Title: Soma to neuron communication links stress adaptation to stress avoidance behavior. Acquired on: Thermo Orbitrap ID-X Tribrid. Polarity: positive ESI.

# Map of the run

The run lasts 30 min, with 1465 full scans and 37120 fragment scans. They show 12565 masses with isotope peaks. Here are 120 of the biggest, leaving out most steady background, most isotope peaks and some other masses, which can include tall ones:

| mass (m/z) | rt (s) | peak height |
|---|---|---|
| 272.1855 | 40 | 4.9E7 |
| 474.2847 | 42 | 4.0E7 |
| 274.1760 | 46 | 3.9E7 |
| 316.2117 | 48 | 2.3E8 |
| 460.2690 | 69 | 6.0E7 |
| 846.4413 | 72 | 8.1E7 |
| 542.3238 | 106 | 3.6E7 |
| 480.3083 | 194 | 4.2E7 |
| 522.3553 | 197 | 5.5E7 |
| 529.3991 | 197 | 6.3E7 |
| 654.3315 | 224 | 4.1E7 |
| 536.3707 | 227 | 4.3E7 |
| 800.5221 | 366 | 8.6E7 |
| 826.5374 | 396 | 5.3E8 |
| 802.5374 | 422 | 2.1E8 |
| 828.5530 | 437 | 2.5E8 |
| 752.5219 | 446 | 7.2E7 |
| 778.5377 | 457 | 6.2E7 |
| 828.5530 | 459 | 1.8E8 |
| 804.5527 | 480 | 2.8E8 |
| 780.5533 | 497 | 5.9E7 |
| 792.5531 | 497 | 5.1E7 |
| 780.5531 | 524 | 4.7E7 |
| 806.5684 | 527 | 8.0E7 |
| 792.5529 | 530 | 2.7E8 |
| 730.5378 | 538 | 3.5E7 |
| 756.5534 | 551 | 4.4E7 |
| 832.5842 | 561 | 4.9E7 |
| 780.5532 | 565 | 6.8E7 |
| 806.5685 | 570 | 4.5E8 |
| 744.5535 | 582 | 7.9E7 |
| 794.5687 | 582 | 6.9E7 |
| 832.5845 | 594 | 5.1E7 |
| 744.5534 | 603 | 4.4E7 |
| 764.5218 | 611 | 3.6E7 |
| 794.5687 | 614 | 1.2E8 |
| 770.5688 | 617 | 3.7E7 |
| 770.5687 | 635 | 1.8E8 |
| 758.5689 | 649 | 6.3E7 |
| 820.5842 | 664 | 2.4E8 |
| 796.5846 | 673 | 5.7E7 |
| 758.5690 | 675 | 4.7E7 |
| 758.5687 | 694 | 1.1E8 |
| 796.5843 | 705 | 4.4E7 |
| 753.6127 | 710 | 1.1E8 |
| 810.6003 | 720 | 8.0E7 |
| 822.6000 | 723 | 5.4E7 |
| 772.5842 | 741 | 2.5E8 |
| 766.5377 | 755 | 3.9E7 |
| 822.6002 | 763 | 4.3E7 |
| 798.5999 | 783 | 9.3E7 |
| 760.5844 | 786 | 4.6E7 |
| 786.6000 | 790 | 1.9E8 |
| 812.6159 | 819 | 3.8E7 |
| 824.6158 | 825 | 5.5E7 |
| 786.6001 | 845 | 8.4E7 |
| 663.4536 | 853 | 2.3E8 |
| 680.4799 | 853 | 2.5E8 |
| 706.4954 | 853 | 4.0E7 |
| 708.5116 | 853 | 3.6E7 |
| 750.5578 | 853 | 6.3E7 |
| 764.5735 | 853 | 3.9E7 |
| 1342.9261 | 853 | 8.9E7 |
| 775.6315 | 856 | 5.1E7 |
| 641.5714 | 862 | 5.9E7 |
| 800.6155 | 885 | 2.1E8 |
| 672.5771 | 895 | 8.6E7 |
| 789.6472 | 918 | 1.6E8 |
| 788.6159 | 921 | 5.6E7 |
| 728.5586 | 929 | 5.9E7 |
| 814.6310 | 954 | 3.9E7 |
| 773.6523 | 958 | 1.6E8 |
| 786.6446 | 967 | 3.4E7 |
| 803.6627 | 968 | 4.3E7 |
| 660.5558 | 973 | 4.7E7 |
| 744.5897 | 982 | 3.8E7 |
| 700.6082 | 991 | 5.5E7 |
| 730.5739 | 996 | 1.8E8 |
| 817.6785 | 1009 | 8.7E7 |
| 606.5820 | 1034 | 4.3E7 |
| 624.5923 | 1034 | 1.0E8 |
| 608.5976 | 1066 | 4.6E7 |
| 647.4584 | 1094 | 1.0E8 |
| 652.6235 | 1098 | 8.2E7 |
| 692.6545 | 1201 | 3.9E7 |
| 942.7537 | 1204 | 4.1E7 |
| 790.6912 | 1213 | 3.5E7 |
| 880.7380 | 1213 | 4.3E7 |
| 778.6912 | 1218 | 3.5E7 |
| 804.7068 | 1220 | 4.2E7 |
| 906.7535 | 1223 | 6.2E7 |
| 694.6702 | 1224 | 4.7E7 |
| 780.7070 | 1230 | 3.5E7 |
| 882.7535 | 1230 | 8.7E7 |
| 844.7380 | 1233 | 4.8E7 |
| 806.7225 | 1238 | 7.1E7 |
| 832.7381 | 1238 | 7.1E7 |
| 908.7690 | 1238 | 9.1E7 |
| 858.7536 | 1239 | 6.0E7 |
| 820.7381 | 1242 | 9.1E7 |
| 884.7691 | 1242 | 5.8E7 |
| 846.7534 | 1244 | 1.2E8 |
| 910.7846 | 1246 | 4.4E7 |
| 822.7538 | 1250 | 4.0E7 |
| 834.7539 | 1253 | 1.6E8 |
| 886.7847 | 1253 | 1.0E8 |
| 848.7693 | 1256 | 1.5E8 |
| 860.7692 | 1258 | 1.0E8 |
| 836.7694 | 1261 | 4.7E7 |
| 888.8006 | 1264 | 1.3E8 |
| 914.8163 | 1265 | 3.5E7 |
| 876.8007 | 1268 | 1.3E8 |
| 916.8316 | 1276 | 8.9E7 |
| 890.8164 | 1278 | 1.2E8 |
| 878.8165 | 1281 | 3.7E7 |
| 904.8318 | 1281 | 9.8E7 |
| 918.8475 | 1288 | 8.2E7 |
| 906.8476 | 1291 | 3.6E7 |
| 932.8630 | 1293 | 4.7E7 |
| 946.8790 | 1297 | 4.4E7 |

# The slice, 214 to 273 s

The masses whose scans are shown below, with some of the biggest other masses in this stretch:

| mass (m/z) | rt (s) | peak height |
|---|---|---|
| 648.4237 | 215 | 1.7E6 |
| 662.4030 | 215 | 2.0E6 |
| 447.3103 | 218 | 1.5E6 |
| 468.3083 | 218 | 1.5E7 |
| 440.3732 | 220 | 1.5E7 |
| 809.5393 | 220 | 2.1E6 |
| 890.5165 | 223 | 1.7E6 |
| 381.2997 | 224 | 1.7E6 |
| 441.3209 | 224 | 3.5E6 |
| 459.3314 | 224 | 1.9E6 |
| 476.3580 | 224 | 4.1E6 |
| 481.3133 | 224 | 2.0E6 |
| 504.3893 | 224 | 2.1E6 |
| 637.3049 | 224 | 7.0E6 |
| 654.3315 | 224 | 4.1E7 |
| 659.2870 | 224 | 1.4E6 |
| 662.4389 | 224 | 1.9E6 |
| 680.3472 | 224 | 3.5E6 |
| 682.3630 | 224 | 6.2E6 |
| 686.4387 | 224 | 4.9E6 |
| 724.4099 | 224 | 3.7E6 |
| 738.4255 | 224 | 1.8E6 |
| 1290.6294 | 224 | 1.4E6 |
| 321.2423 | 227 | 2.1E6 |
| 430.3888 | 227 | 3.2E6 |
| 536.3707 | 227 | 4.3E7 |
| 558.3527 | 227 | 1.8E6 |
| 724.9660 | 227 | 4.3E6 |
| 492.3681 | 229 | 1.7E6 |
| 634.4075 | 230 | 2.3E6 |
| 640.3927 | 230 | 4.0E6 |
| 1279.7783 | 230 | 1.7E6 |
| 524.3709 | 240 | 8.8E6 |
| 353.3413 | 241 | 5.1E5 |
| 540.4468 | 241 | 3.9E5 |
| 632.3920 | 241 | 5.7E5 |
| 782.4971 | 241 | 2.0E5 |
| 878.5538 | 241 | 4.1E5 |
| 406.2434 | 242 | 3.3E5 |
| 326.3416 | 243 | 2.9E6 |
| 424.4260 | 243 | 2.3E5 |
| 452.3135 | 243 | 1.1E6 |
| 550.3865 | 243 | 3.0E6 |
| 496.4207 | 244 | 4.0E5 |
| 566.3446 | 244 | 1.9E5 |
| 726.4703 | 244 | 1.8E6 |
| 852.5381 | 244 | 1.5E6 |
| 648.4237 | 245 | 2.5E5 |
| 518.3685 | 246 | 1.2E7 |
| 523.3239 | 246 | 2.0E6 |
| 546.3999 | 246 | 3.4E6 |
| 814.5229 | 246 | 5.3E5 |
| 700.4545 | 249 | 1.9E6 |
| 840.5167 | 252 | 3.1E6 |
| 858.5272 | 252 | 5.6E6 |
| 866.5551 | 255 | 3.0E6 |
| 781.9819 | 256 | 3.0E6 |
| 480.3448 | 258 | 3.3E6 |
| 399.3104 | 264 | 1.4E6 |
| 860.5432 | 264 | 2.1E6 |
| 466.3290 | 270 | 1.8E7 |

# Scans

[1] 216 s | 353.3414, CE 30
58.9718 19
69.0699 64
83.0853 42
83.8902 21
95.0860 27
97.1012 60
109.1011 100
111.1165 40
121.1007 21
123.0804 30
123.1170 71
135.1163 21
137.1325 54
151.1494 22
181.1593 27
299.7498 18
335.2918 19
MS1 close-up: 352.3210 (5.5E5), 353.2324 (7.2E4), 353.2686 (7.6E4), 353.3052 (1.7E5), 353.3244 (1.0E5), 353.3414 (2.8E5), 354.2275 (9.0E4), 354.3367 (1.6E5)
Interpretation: Ion C23H45O2+, likely [M+H]+ of C23H44O2; structure open. (p = 0.72) The spectrum may be mixed.
Annotated peaks:
m/z 69.0699 C5H9+
m/z 83.0853 C6H11+
m/z 95.0860 C7H11+
m/z 97.1012 C7H13+
m/z 109.1011 C8H13+
m/z 111.1165 C8H15+
m/z 121.1007 C9H13+
m/z 123.0804 C8H11O+
m/z 123.1170 C9H15+
m/z 135.1163 C10H15+
m/z 137.1325 C10H17+

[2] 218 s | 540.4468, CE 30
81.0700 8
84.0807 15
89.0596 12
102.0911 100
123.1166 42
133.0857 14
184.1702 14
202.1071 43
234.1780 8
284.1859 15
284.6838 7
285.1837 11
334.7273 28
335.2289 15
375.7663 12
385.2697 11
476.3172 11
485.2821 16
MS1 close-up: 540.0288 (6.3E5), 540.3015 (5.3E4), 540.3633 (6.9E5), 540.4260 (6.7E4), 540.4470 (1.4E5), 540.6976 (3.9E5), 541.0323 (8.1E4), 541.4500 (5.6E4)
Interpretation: Composition C28H62NO8+; not identified further. (p = 0.97) Class: Organooxygen compounds. This scan alone may not settle the call. The spectrum may be mixed.
Annotated peaks:
m/z 81.0700 C6H9+
m/z 123.1166 C9H15+
m/z 202.1071 C9H16NO4+
m/z 284.1859 C15H26NO4+

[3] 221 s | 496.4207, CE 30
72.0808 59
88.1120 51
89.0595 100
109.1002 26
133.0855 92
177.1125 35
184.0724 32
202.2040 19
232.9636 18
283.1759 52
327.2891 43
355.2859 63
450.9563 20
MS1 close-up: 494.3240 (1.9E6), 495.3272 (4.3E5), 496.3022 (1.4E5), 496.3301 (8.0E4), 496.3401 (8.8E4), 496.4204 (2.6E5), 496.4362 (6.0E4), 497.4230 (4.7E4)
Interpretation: Small ions: 133.0855 C6H13O3+, 89.0595 C4H9O2+, 88.1120 C5H14N+, 72.0808 C4H10N+. Commonly read as 133.0855 (polyethylene glycol unit), 89.0595 (polyethylene glycol unit), though other structures fit. The spectrum may be mixed.

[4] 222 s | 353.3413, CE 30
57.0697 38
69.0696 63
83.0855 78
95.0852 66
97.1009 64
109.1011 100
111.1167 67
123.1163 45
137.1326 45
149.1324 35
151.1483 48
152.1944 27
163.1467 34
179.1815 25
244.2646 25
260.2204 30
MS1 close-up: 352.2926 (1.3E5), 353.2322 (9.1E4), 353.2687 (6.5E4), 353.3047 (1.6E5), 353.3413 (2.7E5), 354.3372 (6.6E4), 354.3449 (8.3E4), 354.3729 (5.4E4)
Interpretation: Ion C23H45O2+, likely [M+H]+ of C23H44O2; structure open. (p = 0.84) The spectrum may be mixed.
Annotated peaks:
m/z 57.0697 C4H9+
m/z 69.0696 C5H9+
m/z 83.0855 C6H11+
m/z 95.0852 C7H11+
m/z 97.1009 C7H13+
m/z 109.1011 C8H13+
m/z 111.1167 C8H15+
m/z 123.1163 C9H15+
m/z 137.1326 C10H17+
m/z 149.1324 C11H17+
m/z 151.1483 C11H19+

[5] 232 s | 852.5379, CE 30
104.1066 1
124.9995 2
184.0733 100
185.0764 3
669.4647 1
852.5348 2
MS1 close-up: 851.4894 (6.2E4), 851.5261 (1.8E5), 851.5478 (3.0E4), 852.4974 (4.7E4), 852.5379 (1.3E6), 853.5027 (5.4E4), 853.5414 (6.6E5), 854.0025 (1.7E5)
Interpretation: Best ion formula, uncertain: C46H79NO11P+. (p = 0.81). Class: Glycerophospholipids.
Annotated peaks:
m/z 184.0733 C5H15NO4P+
m/z 852.5348 C46H79NO11P+ precursor

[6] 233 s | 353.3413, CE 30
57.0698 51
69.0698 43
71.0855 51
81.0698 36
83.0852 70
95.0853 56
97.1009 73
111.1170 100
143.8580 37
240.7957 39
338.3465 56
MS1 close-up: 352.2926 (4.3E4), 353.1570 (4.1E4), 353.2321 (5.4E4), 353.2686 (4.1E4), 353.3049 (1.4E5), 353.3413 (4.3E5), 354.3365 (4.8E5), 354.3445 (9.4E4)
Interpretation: Ion C23H45O2+, likely [M+H]+ of C23H44O2; structure open. (p = 0.81). Class: Fatty Acyls.
Annotated peaks:
m/z 57.0698 C4H9+
m/z 69.0698 C5H9+
m/z 71.0855 C5H11+
m/z 81.0698 C6H9+
m/z 83.0852 C6H11+
m/z 95.0853 C7H11+
m/z 97.1009 C7H13+
m/z 111.1170 C8H15+
Possible structures for C23H44O2 [M+H]+ (probability):
CCCCCCCCCC=CCCCCCCCCCCOC(C)=O (in silico): 12%
none of these: 88%

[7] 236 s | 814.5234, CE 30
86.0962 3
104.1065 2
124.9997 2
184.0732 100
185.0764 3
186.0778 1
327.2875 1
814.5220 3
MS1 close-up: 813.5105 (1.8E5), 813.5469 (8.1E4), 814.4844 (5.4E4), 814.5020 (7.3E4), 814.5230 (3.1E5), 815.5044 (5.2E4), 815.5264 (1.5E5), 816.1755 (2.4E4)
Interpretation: Best ion formula, uncertain: C43H77NO11P+. (p = 0.68). Class: Glycerophospholipids.
Annotated peaks:
m/z 184.0732 C5H15NO4P+
m/z 814.5220 C43H77NO11P+ precursor

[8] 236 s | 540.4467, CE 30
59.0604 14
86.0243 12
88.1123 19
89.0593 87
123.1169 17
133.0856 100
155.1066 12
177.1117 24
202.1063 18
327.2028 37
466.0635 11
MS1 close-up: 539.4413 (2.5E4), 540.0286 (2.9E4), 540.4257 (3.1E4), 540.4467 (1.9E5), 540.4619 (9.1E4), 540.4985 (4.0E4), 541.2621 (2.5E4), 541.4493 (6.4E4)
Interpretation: Tentatively CCCCCCCCCCCCCCOCCOCCOCCOCCOCCOCCOCCO or a related isomer (C28H58O8, [M+NH4]+). (p = 0.57) Class: Organooxygen compounds. The spectrum may be mixed.
Annotated peaks:
m/z 123.1169 C9H15+
m/z 155.1066 C9H15O2+
m/z 202.1063 C9H16NO4+

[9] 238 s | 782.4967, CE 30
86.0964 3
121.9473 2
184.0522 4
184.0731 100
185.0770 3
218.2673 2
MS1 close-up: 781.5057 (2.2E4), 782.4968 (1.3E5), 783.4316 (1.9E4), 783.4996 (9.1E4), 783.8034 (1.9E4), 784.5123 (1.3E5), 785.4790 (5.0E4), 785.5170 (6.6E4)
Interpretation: Best ion formula, uncertain: C42H73NO10P+. (p = 0.56).
Annotated peaks:
m/z 184.0731 C5H15NO4P+

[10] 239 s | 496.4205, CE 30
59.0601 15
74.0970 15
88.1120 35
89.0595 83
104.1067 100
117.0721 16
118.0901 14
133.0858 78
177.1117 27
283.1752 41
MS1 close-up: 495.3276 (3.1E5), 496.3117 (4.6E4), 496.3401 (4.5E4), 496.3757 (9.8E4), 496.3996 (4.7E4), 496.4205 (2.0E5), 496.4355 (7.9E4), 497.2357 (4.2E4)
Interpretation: Best ion formula, uncertain: C26H58NO7+. (p = 0.68) The spectrum may be mixed.
Annotated peaks:
m/z 283.1752 C12H27O7+

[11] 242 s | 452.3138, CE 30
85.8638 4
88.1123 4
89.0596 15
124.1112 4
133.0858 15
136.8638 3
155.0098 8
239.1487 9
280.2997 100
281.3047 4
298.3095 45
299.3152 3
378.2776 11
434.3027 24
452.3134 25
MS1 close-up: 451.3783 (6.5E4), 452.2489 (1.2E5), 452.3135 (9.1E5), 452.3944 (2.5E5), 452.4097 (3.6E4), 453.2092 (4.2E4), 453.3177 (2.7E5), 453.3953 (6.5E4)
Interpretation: Tentatively the lipid LPE O-17:1 (C22H46NO6P, [M+H]+). (p = 0.62).
Annotated peaks:
m/z 155.0098 C3H8O5P+
m/z 280.2997 C19H38N+ (loss of C3H9O6P)
m/z 298.3095 C19H40NO+ (loss of C3H7O5P)
m/z 434.3027 C22H45NO5P+ (loss of H2O)
m/z 452.3134 C22H47NO6P+ precursor

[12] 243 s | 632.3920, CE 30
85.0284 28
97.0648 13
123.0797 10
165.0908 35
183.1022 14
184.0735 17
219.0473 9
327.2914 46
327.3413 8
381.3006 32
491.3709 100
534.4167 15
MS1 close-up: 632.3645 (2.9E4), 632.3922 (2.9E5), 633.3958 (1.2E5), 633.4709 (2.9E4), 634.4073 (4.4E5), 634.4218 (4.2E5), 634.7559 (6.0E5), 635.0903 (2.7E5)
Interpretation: Losses from the precursor: C2H8NO4P to 491.3709. Small ions: 165.0908 C10H13O2+, 123.0797 C8H11O+, 97.0648 C6H9O+, 85.0284 C4H5O2+.

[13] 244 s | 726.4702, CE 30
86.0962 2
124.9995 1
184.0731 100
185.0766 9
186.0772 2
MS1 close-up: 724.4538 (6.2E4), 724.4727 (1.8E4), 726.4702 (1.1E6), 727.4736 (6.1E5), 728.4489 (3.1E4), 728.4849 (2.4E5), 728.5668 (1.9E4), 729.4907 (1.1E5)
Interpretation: Best ion formula, uncertain: C39H69NO9P+. This ion alone may not settle the call. (p = 0.71).
Annotated peaks:
m/z 184.0731 C5H15NO4P+

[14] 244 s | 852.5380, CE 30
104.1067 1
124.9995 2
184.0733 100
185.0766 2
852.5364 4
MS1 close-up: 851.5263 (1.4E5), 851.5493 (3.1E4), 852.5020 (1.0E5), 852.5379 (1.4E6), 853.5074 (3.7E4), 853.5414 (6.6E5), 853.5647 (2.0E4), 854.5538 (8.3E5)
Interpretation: Best ion formula, uncertain: C46H79NO11P+. (p = 0.81). Class: Glycerophospholipids.
Annotated peaks:
m/z 184.0733 C5H15NO4P+
m/z 852.5364 C46H79NO11P+ precursor

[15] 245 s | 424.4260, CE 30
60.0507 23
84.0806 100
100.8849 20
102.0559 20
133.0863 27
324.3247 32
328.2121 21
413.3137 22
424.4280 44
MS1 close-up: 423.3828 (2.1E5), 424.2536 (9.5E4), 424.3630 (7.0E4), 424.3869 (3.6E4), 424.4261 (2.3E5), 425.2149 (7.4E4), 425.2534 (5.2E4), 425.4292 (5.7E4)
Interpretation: Small ions: 84.0806 C5H10N+. Commonly read as 84.0806 (lysine or pipecolate immonium), though other structures fit. Formula candidates: C26H54N3O+ 0.16. The spectrum may be mixed.

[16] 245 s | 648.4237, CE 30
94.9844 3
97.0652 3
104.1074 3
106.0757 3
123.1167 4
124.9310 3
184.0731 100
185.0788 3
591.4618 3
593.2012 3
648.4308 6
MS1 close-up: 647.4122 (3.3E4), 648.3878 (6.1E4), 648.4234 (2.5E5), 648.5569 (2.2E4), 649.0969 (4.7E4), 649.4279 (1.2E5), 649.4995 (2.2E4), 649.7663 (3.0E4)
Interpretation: Best ion formula, uncertain: C33H63NO9P+. (p = 0.63).
Annotated peaks:
m/z 184.0731 C5H15NO4P+

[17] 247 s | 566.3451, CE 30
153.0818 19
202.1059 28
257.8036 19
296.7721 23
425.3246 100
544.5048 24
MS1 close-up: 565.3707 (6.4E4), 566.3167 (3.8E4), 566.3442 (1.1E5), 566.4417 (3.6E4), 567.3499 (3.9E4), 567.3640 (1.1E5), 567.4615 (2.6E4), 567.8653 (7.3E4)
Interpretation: Composition C27H53NO9P+; not identified further. (p = 0.96). Class: Glycerophospholipids. This scan alone may not settle the call.
Annotated peaks:
m/z 425.3246 C25H45O5+ (loss of C2H8NO4P)

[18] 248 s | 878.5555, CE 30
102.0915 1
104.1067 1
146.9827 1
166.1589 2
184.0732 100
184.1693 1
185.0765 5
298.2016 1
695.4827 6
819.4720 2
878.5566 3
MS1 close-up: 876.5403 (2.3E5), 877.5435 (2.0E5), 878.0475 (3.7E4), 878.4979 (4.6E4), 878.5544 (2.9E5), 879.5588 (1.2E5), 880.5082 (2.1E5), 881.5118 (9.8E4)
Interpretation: Best ion formula, uncertain: C48H81NO11P+. (p = 0.58).
Annotated peaks:
m/z 184.0732 C5H15NO4P+
m/z 695.4827 C36H72O10P+ (loss of C12H9NO)
m/z 878.5566 C48H81NO11P+ precursor

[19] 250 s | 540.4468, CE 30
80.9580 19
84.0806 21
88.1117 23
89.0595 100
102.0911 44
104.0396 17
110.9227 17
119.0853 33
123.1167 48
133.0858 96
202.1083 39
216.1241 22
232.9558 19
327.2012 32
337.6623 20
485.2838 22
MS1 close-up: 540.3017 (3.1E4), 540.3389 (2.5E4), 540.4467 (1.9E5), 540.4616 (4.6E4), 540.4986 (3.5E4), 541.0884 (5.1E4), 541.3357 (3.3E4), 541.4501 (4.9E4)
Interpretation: Best ion formula, uncertain: C28H62NO8+. (p = 0.53) The spectrum may be mixed.
Annotated peaks:
m/z 119.0853 C9H11+
m/z 123.1167 C9H15+
m/z 327.2012 C14H31O8+

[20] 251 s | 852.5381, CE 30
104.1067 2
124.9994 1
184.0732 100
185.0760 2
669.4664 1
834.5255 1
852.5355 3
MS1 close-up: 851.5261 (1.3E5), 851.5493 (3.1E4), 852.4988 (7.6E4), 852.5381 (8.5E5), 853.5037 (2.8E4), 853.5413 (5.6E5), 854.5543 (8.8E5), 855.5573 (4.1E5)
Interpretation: Best ion formula, uncertain: C46H79NO11P+. (p = 0.81). Class: Glycerophospholipids.
Annotated peaks:
m/z 184.0732 C5H15NO4P+
m/z 852.5355 C46H79NO11P+ precursor

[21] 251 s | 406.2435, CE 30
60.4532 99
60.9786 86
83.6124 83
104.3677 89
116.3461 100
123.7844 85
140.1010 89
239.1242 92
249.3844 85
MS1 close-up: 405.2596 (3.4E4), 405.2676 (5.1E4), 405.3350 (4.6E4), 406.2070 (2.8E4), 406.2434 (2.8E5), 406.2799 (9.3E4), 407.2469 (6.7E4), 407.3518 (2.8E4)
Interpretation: Best ion formula, uncertain: C19H36NO8+. This scan alone may not settle the call. Some main peaks are unassigned, so the spectrum may be mixed.

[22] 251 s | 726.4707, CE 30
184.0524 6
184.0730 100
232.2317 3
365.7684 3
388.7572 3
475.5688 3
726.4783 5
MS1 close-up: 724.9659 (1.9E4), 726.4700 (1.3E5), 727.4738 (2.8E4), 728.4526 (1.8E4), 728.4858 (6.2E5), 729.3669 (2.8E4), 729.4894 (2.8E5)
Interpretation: Best ion formula, uncertain: C39H69NO9P+. (p = 0.57).
Annotated peaks:
m/z 184.0730 C5H15NO4P+

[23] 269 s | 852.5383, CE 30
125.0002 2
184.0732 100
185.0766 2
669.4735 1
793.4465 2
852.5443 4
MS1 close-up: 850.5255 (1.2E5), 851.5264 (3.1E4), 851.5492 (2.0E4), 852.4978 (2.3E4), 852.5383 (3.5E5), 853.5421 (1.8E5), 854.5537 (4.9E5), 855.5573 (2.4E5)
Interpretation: Best ion formula, uncertain: C46H79NO11P+. (p = 0.81). Class: Glycerophospholipids.
Annotated peaks:
m/z 184.0732 C5H15NO4P+
m/z 852.5443 C46H79NO11P+ precursor

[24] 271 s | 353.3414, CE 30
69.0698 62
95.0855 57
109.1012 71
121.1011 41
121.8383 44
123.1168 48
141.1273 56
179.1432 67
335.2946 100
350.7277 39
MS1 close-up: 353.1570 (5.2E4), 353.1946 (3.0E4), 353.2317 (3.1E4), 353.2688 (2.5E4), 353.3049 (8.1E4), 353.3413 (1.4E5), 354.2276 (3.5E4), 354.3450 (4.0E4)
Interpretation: Best ion formula, uncertain: C23H45O2+. This scan alone may not settle the call. (p = 0.88) The spectrum may be mixed.
Annotated peaks:
m/z 69.0698 C5H9+
m/z 95.0855 C7H11+
m/z 109.1012 C8H13+
m/z 121.1011 C9H13+
m/z 123.1168 C9H15+
m/z 141.1273 C9H17O+
m/z 179.1432 C12H19O+

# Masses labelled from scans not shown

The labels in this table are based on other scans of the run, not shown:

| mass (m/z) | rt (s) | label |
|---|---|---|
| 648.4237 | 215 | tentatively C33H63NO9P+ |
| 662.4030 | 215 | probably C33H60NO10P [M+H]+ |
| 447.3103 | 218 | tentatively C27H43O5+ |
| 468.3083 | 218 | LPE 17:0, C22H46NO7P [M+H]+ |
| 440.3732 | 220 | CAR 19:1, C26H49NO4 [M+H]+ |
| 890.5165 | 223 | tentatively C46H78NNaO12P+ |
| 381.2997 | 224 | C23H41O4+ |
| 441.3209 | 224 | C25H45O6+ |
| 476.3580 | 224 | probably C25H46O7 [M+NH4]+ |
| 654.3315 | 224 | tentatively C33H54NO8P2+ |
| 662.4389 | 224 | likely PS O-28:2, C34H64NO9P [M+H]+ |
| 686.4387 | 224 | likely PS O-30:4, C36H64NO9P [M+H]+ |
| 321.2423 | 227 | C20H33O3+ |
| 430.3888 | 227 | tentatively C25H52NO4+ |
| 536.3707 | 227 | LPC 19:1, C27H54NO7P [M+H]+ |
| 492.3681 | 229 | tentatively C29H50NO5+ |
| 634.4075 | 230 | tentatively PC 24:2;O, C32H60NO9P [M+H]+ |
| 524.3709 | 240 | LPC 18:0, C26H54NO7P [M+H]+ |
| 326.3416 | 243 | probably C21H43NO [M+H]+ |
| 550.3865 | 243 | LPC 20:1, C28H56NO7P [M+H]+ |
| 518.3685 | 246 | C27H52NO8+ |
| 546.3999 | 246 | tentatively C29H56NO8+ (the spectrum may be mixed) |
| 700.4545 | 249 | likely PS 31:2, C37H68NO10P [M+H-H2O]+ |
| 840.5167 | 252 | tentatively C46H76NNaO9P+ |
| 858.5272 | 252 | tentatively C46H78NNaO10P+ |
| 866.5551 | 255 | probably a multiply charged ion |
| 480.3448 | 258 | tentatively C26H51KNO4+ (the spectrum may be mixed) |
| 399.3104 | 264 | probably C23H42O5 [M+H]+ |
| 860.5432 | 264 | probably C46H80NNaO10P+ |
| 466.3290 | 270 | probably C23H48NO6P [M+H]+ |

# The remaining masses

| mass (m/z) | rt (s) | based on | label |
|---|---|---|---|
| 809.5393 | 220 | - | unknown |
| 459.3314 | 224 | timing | probably [M+H]+ of the molecule that gives 476.3580 (C25H46O7) |
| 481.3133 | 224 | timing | probably [M+Na]+ of the molecule that gives 476.3580 (C25H46O7) |
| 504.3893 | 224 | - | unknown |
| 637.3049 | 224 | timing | probably [M+H]+ of the molecule that gives 654.3315 (tentatively C33H50O8P2) |
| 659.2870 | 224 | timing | probably [M+Na]+ of the molecule that gives 654.3315 (tentatively C33H50O8P2) |
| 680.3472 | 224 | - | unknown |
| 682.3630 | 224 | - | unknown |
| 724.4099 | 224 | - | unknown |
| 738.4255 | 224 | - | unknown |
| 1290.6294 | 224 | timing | probably [2M+NH4]+ of the molecule that gives 654.3315 (tentatively C33H50O8P2) |
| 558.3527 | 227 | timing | probably [M+Na]+ of the molecule that gives 536.3707 (LPC 19:1) |
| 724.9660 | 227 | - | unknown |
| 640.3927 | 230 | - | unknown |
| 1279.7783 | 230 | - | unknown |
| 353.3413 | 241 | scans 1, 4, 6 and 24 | probably C23H44O2 [M+H]+ (the spectrum may be mixed) |
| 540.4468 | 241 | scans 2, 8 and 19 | tentatively CCCCCCCCCCCCCCOCCOCCOCCOCCOCCOCCOCCO or an isomer, C28H58O8 [M+NH4]+ (the spectrum may be mixed), usually a lab contaminant |
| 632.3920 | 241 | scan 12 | unknown |
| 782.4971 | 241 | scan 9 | tentatively C42H73NO10P+ |
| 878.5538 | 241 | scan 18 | tentatively C48H81NO11P+ |
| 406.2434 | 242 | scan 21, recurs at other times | tentatively C19H36NO8+ (the spectrum may be mixed) (perhaps background, or a peak's tail) |
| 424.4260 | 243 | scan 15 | unknown |
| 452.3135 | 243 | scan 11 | tentatively LPE O-17:1, C22H46NO6P [M+H]+ |
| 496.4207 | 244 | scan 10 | tentatively C26H58NO7+ (the spectrum may be mixed) |
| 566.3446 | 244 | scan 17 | probably C27H53NO9P+ |
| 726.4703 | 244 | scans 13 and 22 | tentatively C39H69NO9P+ |
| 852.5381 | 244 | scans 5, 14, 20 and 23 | tentatively C46H79NO11P+ |
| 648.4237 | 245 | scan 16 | tentatively C33H63NO9P+ |
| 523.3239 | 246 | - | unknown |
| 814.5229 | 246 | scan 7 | tentatively C43H77NO11P+ |
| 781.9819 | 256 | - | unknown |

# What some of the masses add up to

- At 224 s, 3 masses probably come from one molecule, C25H46O7: 476.3580 [M+NH4]+, 459.3314 [M+H]+ and 481.3133 [M+Na]+.
- At 224 s, 4 masses probably come from one molecule, C33H50O8P2: 654.3315 [M+NH4]+, 637.3049 [M+H]+, 659.2870 [M+Na]+ and 1290.6294 [2M+NH4]+.
- At 227 s, 2 masses probably come from one molecule, LPC 19:1 (C27H54NO7P): 536.3707 [M+H]+ and 558.3527 [M+Na]+.